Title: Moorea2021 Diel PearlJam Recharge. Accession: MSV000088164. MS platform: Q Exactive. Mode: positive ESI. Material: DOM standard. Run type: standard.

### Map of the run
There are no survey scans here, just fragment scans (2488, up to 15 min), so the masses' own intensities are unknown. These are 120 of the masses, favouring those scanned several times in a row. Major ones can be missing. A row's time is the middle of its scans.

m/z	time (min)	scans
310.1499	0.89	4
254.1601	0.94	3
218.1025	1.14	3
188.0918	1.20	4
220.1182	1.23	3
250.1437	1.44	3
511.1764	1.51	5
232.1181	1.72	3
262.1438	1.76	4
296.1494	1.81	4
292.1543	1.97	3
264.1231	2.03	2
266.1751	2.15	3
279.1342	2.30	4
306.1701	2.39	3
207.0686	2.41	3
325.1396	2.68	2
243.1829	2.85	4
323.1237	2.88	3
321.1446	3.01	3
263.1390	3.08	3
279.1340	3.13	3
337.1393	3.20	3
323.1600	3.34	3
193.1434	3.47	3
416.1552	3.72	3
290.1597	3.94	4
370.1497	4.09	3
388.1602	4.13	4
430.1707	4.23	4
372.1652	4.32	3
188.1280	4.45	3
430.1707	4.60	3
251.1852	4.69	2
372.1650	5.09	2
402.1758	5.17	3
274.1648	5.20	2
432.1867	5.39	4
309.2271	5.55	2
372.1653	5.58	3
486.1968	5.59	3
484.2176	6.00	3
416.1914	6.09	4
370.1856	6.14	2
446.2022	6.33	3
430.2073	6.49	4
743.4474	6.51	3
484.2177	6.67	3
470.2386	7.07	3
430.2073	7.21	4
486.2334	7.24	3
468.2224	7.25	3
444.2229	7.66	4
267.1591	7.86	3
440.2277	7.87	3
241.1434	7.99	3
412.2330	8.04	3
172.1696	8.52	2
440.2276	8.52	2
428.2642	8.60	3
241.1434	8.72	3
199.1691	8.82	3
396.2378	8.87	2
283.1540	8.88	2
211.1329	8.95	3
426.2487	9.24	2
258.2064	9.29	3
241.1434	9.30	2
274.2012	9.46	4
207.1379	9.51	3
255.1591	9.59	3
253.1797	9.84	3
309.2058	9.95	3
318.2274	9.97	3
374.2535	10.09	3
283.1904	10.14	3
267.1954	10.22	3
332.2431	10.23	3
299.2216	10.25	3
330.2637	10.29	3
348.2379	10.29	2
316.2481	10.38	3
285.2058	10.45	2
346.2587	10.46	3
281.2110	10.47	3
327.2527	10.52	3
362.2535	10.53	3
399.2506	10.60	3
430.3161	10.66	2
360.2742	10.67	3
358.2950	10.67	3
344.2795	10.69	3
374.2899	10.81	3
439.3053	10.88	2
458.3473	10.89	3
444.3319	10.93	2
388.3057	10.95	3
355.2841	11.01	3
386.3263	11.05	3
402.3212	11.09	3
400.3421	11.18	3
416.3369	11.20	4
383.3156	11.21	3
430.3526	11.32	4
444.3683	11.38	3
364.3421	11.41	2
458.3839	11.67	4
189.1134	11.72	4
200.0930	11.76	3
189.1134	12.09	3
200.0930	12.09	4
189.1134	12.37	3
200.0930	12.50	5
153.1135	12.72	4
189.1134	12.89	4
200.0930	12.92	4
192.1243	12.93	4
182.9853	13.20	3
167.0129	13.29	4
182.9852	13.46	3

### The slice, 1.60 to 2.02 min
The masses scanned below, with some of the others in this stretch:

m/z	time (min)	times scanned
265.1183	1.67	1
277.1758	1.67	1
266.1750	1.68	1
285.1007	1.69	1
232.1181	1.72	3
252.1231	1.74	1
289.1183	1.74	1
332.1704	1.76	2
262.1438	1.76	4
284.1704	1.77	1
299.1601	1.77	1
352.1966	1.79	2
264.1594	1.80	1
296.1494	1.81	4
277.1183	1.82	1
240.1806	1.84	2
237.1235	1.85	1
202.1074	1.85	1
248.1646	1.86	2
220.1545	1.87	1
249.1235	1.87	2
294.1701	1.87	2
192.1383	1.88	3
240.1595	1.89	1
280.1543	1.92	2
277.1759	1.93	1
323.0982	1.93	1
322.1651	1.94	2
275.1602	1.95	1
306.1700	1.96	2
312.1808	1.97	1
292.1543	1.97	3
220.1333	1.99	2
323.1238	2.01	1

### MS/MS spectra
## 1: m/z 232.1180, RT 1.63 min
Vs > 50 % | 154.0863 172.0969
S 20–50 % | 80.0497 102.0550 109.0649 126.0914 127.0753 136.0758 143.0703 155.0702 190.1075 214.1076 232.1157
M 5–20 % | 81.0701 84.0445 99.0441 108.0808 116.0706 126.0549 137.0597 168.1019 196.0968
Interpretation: The ion is C10H18NO5+.
Annotated peaks: 232.1157: precursor; 214.1076: C10H16NO4+ loss of H2O; 196.0968: C10H14NO3+ loss of 2 H2O; 190.1075: C8H16NO4+ loss of C2H2O; 172.0969: C8H14NO3+ loss of C2H4O2; 168.1019: C9H14NO2+ loss of CH2O2 + H2O; 155.0702: C8H11O3+ loss of C2H7NO2; 154.0863: C8H12NO2+ loss of C2H6O3; 143.0703: C7H11O3+ loss of C3H7NO2; 137.0597: C8H9O2+; 136.0758: C8H10NO+; 127.0753: C7H11O2+; 126.0914: C7H12NO+; 126.0549: C6H8NO2+; 116.0706: C5H10NO2+; 109.0649: C7H9O+; 108.0808: C7H10N+; 102.0550: C4H8NO2+; 99.0441: C5H7O2+; 84.0445: C4H6NO+; 81.0701: C6H9+; 80.0497: C5H6N+

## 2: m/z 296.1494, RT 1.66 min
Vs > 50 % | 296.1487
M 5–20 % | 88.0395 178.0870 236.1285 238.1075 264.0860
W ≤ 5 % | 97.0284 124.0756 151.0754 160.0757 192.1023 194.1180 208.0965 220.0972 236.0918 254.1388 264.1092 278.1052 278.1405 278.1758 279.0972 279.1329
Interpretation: The ion is C15H22NO5+. This scan alone may not settle the call.
Annotated peaks: 296.1487: precursor; 254.1388: C13H20NO4+ loss of C2H2O; 238.1075: C12H16NO4+ loss of C3H6O; 236.1285: C13H18NO3+ loss of C2H4O2; 236.0918: C12H14NO4+ loss of C3H8O; 220.0972: C12H14NO3+ loss of C3H8O2; 208.0965: C11H14NO3+ loss of C4H8O2; 194.1180: C11H16NO2+; 192.1023: C11H14NO2+; 178.0870: C10H12NO2+; 160.0757: C10H10NO+; 151.0754: C9H11O2+; 124.0756: C7H10NO+; 97.0284: C5H5O2+; 88.0395: C3H6NO2+

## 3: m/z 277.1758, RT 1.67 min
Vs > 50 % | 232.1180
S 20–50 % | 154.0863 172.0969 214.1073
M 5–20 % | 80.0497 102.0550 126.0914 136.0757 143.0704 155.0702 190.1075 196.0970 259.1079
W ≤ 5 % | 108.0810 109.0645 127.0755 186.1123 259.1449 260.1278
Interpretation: Neutral losses: C2H7N to 232.1180. Low-mass fragments fit 172.0969 C8H14NO3+, 155.0702 C8H11O3+, 143.0704 C7H11O3+, 126.0914 C7H12NO+, 102.0550 C4H8NO2+. Candidate ion formulas, none certain: C12H25N2O5+, score 0.40. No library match.

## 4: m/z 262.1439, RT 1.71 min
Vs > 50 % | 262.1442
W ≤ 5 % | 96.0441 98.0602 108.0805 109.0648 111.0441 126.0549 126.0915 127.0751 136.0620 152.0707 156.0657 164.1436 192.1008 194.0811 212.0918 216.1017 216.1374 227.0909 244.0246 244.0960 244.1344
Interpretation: Best ion formula, uncertain: C15H20NO3+.
Annotated peaks: 262.1442: precursor; 216.1374: C14H18NO+ loss of CH2O2; 216.1017: C13H14NO2+ loss of C2H6O; 194.0811: C10H12NO3+ loss of C5H8; 164.1436: C11H18N+ loss of C4H2O3; 156.0657: C7H10NO3+; 152.0707: C8H10NO2+; 127.0751: C7H11O2+; 126.0915: C7H12NO+; 126.0549: C6H8NO2+; 111.0441: C6H7O2+; 109.0648: C7H9O+; 108.0805: C7H10N+; 98.0602: C5H8NO+; 96.0441: C5H6NO+

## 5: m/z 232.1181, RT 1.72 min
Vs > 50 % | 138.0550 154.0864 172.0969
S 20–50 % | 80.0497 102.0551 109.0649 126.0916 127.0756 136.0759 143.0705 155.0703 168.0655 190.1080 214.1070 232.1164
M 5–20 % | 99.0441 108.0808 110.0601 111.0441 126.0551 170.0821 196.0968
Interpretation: The ion is C10H18NO5+.
Annotated peaks: 232.1164: precursor; 214.1070: C10H16NO4+ loss of H2O; 196.0968: C10H14NO3+ loss of 2 H2O; 190.1080: C8H16NO4+ loss of C2H2O; 172.0969: C8H14NO3+ loss of C2H4O2; 170.0821: C8H12NO3+ loss of C2H6O2; 168.0655: C8H10NO3+; 155.0703: C8H11O3+ loss of C2H7NO2; 154.0864: C8H12NO2+ loss of C2H6O3; 143.0705: C7H11O3+ loss of C3H7NO2; 138.0550: C7H8NO2+; 136.0759: C8H10NO+; 127.0756: C7H11O2+; 126.0916: C7H12NO+; 126.0551: C6H8NO2+; 111.0441: C6H7O2+; 110.0601: C6H8NO+; 109.0649: C7H9O+; 108.0808: C7H10N+; 102.0551: C4H8NO2+; 99.0441: C5H7O2+; 80.0497: C5H6N+

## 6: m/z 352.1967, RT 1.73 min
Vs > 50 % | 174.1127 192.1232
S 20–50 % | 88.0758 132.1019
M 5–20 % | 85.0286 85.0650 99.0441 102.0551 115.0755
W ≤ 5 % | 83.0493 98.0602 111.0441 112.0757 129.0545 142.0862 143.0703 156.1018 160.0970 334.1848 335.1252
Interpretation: The ion is C15H30NO8+. Likely class: Organooxygen compounds.
Annotated peaks: 192.1232: C8H18NO4+; 174.1127: C8H16NO3+; 132.1019: C6H14NO2+; 115.0755: C6H11O2+; 102.0551: C4H8NO2+; 99.0441: C5H7O2+; 98.0602: C5H8NO+; 88.0758: C4H10NO+; 85.0650: C5H9O+; 85.0286: C4H5O2+

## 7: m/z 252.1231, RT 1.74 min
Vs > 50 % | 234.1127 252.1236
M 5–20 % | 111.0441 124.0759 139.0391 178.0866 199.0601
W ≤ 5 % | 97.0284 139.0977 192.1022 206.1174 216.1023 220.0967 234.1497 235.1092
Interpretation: C13H18NO4+; most likely C13H17NO4 as [M+H]+. No structure assigned.
Annotated peaks: 252.1236: precursor; 234.1127: C13H16NO3+ loss of H2O; 220.0967: C12H14NO3+ loss of CH4O; 206.1174: C12H16NO2+ loss of CH2O2; 178.0866: C10H12NO2+ loss of C3H6O2; 139.0391: C7H7O3+; 124.0759: C7H10NO+; 111.0441: C6H7O2+; 97.0284: C5H5O2+

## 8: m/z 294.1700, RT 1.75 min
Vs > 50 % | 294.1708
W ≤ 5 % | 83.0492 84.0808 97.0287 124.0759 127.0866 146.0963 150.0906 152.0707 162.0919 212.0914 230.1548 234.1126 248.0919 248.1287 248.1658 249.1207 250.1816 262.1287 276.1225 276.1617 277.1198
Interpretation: Best ion formula, uncertain: C16H24NO4+.
Annotated peaks: 294.1708: precursor; 248.1287: C14H18NO3+ loss of C2H6O; 234.1126: C13H16NO3+ loss of C3H8O; 230.1548: C15H20NO+ loss of CH2O2 + H2O; 212.0914: C10H14NO4+ loss of C6H10; 162.0919: C10H12NO+; 152.0707: C8H10NO2+; 150.0906: C9H12NO+; 146.0963: C10H12N+; 124.0759: C7H10NO+; 97.0287: C5H5O2+; 84.0808: C5H10N+; 83.0492: C5H7O+

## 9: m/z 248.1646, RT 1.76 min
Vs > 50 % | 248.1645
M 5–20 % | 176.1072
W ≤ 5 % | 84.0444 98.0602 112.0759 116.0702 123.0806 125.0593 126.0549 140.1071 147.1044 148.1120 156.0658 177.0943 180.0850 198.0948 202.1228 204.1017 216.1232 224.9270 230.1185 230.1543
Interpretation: The ion is C15H22NO2+.
Annotated peaks: 248.1645: precursor; 230.1543: C15H20NO+ loss of H2O; 204.1017: C12H14NO2+ loss of C3H8; 202.1228: C13H16NO+ loss of C2H6O; 176.1072: C11H14NO+ loss of C4H8O; 148.1120: C10H14N+; 140.1071: C8H14NO+; 126.0549: C6H8NO2+; 125.0593: C7H9O2+; 123.0806: C8H11O+; 116.0702: C5H10NO2+; 112.0759: C6H10NO+; 98.0602: C5H8NO+; 84.0444: C4H6NO+

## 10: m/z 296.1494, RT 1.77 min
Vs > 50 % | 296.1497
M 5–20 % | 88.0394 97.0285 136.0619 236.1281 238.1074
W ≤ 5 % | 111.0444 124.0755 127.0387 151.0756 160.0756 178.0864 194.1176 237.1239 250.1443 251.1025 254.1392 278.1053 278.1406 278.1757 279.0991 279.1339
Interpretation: The ion is C15H22NO5+.
Annotated peaks: 296.1497: precursor; 254.1392: C13H20NO4+ loss of C2H2O; 250.1443: C14H20NO3+ loss of CH2O2; 238.1074: C12H16NO4+ loss of C3H6O; 236.1281: C13H18NO3+ loss of C2H4O2; 194.1176: C11H16NO2+; 178.0864: C10H12NO2+; 160.0756: C10H10NO+; 151.0756: C9H11O2+; 127.0387: C6H7O3+; 124.0755: C7H10NO+; 111.0444: C6H7O2+; 97.0285: C5H5O2+; 88.0394: C3H6NO2+

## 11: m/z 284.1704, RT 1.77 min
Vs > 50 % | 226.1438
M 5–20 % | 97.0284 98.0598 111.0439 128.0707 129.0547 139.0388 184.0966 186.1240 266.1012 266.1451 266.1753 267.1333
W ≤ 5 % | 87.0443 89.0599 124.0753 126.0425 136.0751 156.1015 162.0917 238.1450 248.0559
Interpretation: No formula scored well. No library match.

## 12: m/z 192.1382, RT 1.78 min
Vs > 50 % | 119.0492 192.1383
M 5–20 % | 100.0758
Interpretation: The ion is C12H18NO+. Likely class: Benzene and substituted derivatives.
Annotated peaks: 192.1383: precursor; 119.0492: C8H7O+ loss of C4H11N; 100.0758: C5H10NO+ loss of C7H8

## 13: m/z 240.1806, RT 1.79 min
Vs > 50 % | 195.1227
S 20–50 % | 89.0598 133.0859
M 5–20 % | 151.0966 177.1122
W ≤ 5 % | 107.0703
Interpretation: Likely 3,6,9,12-Tetraoxatetradecan-1-ol, CCOCCOCCOCCOCCO (C10H22O5, [M+NH4]+). Likely class: Organooxygen compounds.
Annotated peaks: 195.1227: C8H19O5+ loss of C2H7N; 177.1122: C8H17O4+; 151.0966: C6H15O4+ from *OCCOCCOCCO; 107.0703: C4H11O3+ from *OCCOCCO; 89.0598: C4H9O2+
Chance of each structure for C10H22O5 [M+NH4]+: 3,6,9,12-Tetraoxatetradecan-1-ol, CCOCCOCCOCCOCCO (0.73); other (0.27)

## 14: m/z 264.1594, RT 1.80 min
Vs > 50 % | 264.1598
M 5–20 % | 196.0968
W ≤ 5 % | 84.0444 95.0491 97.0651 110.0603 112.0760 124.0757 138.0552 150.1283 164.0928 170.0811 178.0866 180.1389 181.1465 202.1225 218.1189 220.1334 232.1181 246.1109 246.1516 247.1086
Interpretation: The ion is C15H22NO3+.
Annotated peaks: 264.1598: precursor; 220.1334: C13H18NO2+ loss of C2H4O; 202.1225: C13H16NO+ loss of C2H6O2; 196.0968: C10H14NO3+ loss of C5H8; 180.1389: C11H18NO+ loss of C4H4O2; 178.0866: C10H12NO2+ loss of C5H10O; 170.0811: C8H12NO3+ loss of C7H10; 150.1283: C10H16N+; 138.0552: C7H8NO2+; 124.0757: C7H10NO+; 112.0760: C6H10NO+; 110.0603: C6H8NO+; 97.0651: C6H9O+; 95.0491: C6H7O+; 84.0444: C4H6NO+

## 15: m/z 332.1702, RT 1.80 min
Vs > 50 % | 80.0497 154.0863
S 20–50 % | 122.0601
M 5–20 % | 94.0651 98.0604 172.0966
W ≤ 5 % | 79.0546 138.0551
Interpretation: Best ion formula, uncertain: C15H26NO7+.
Annotated peaks: 172.0966: C8H14NO3+; 154.0863: C8H12NO2+; 122.0601: C7H8NO+; 98.0604: C5H8NO+; 94.0651: C6H8N+; 80.0497: C5H6N+; 79.0546: C6H7+

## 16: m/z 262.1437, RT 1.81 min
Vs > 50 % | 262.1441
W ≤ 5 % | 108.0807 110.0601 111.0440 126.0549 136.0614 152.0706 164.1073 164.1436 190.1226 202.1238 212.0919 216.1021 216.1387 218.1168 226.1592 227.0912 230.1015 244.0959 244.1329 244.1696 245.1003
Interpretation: C15H20NO3+; most likely C15H19NO3 as [M+H]+. No structure assigned.
Annotated peaks: 262.1441: precursor; 244.1329: C15H18NO2+ loss of H2O; 218.1168: C13H16NO2+ loss of C2H4O; 216.1387: C14H18NO+ loss of CH2O2; 216.1021: C13H14NO2+ loss of C2H6O; 190.1226: C12H16NO+ loss of C3H4O2; 164.1436: C11H18N+ loss of C4H2O3; 164.1073: C10H14NO+ loss of C5H6O2; 152.0706: C8H10NO2+; 126.0549: C6H8NO2+; 111.0440: C6H7O2+; 110.0601: C6H8NO+; 108.0807: C7H10N+

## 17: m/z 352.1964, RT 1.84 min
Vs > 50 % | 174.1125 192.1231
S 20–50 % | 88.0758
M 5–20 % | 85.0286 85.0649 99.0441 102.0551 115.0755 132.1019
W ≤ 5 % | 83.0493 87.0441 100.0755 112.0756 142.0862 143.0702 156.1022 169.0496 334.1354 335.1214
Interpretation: C15H30NO8+; most likely C15H29NO8 as [M+H]+. No structure assigned. Likely class: Organooxygen compounds.
Annotated peaks: 192.1231: C8H18NO4+; 174.1125: C8H16NO3+; 132.1019: C6H14NO2+; 115.0755: C6H11O2+; 102.0551: C4H8NO2+; 99.0441: C5H7O2+; 88.0758: C4H10NO+; 85.0649: C5H9O+; 85.0286: C4H5O2+; 83.0493: C5H7O+

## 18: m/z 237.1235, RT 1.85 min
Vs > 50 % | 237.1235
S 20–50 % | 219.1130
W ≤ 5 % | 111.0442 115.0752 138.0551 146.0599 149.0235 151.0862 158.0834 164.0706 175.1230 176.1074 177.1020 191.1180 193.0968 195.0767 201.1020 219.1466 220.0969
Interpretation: The ion is C12H17N2O3+.
Annotated peaks: 237.1235: precursor; 220.0969: C12H14NO3+ loss of NH3; 219.1130: C12H15N2O2+ loss of H2O; 201.1020: C12H13N2O+ loss of 2 H2O; 193.0968: C10H13N2O2+ loss of C2H4O; 191.1180: C11H15N2O+ loss of CH2O2; 177.1020: C10H13N2O+ loss of C2H4O2; 175.1230: C11H15N2+ loss of CH2O3; 164.0706: C9H10NO2+ loss of C3H7NO; 149.0235: C8H5O3+ loss of C4H12N2; 146.0599: C9H8NO+ loss of C3H9NO2; 138.0551: C7H8NO2+ loss of C5H9NO

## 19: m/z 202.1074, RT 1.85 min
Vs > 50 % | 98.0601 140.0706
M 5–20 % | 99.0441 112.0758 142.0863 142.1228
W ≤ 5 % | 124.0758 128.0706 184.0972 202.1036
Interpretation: The ion is C9H16NO4+. Another ion of the same compound would help confirm this.
Annotated peaks: 184.0972: C9H14NO3+ loss of H2O; 142.0863: C7H12NO2+ loss of C2H4O2; 140.0706: C7H10NO2+ loss of C2H6O2; 112.0758: C6H10NO+ loss of C3H6O3; 99.0441: C5H7O2+; 98.0601: C5H8NO+

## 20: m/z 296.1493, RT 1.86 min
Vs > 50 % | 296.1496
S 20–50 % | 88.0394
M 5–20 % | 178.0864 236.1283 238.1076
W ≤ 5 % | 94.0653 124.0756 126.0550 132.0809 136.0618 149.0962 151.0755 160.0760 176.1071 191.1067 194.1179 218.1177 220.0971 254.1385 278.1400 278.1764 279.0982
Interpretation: C15H22NO5+; most likely C15H21NO5 as [M+H]+. No structure assigned.
Annotated peaks: 296.1496: precursor; 254.1385: C13H20NO4+ loss of C2H2O; 238.1076: C12H16NO4+ loss of C3H6O; 236.1283: C13H18NO3+ loss of C2H4O2; 220.0971: C12H14NO3+ loss of C3H8O2; 218.1177: C13H16NO2+ loss of C2H6O3; 194.1179: C11H16NO2+; 191.1067: C12H15O2+; 178.0864: C10H12NO2+; 176.1071: C11H14NO+; 160.0760: C10H10NO+; 151.0755: C9H11O2+; 149.0962: C10H13O+; 132.0809: C9H10N+; 126.0550: C6H8NO2+; 124.0756: C7H10NO+; 94.0653: C6H8N+; 88.0394: C3H6NO2+

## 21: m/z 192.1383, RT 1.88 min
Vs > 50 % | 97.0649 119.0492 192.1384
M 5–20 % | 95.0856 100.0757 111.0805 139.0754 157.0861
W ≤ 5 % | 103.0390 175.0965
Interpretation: The ion is C12H18NO+. Likely class: Benzene and substituted derivatives.
Annotated peaks: 192.1384: precursor; 119.0492: C8H7O+ loss of C4H11N; 111.0805: C7H11O+ loss of C5H7N; 100.0757: C5H10NO+ loss of C7H8; 97.0649: C6H9O+ loss of C6H9N; 95.0856: C7H11+ loss of C5H7NO

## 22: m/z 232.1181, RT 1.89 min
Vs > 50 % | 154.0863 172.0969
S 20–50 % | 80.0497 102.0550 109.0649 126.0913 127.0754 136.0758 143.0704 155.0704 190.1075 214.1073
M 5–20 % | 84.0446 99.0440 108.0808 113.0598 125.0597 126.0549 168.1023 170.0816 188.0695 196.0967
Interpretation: The ion is C10H18NO5+.
Annotated peaks: 214.1073: C10H16NO4+ loss of H2O; 196.0967: C10H14NO3+ loss of 2 H2O; 190.1075: C8H16NO4+ loss of C2H2O; 172.0969: C8H14NO3+ loss of C2H4O2; 170.0816: C8H12NO3+ loss of C2H6O2; 168.1023: C9H14NO2+ loss of CH2O2 + H2O; 155.0704: C8H11O3+ loss of C2H7NO2; 154.0863: C8H12NO2+ loss of C2H6O3; 143.0704: C7H11O3+ loss of C3H7NO2; 136.0758: C8H10NO+; 127.0754: C7H11O2+; 126.0913: C7H12NO+; 126.0549: C6H8NO2+; 125.0597: C7H9O2+; 113.0598: C6H9O2+; 109.0649: C7H9O+; 108.0808: C7H10N+; 102.0550: C4H8NO2+; 99.0440: C5H7O2+; 84.0446: C4H6NO+; 80.0497: C5H6N+

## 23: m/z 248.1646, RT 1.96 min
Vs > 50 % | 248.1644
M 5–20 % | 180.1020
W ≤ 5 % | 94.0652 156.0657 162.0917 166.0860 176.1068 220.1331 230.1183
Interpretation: The ion is C15H22NO2+.
Annotated peaks: 248.1644: precursor; 220.1331: C13H18NO2+ loss of C2H4; 180.1020: C10H14NO2+ loss of C5H8; 176.1068: C11H14NO+ loss of C4H8O; 166.0860: C9H12NO2+ loss of C6H10; 162.0917: C10H12NO+ loss of C5H10O; 94.0652: C6H8N+

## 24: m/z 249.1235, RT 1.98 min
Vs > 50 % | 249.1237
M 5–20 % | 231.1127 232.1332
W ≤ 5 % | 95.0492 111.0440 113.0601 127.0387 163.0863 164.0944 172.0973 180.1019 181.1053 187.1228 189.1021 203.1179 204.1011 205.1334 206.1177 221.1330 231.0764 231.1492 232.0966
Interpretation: Best ion formula, uncertain: C13H17N2O3+.

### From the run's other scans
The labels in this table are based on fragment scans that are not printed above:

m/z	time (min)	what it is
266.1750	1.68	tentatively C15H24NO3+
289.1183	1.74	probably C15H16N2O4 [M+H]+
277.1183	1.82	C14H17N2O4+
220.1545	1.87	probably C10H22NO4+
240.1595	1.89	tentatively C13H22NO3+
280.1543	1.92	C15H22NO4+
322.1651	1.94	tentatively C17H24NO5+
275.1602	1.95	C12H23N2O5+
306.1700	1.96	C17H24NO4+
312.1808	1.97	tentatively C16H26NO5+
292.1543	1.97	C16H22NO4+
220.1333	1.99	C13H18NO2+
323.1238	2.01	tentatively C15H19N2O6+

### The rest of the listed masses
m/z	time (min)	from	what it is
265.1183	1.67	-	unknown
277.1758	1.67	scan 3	unknown
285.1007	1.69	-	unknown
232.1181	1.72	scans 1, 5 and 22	C10H18NO5+
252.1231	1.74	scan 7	probably C13H17NO4 [M+H]+
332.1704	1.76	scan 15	tentatively C15H26NO7+
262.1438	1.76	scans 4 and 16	probably C15H19NO3 [M+H]+
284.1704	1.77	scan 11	unknown
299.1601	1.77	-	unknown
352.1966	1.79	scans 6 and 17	probably C15H29NO8 [M+H]+
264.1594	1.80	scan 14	C15H22NO3+
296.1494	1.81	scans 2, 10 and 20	probably C15H21NO5 [M+H]+
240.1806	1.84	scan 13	likely 3,6,9,12-Tetraoxatetradecan-1-ol, C10H22O5 [M+NH4]+, usually a lab contaminant
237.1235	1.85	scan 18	C12H17N2O3+
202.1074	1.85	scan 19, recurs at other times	probably C9H16NO4+ (perhaps background, or a peak's tail)
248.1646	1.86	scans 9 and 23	C15H22NO2+
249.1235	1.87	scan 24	tentatively C13H17N2O3+
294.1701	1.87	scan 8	tentatively C16H24NO4+
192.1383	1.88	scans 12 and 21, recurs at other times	C12H18NO+ (perhaps background, or a peak's tail)
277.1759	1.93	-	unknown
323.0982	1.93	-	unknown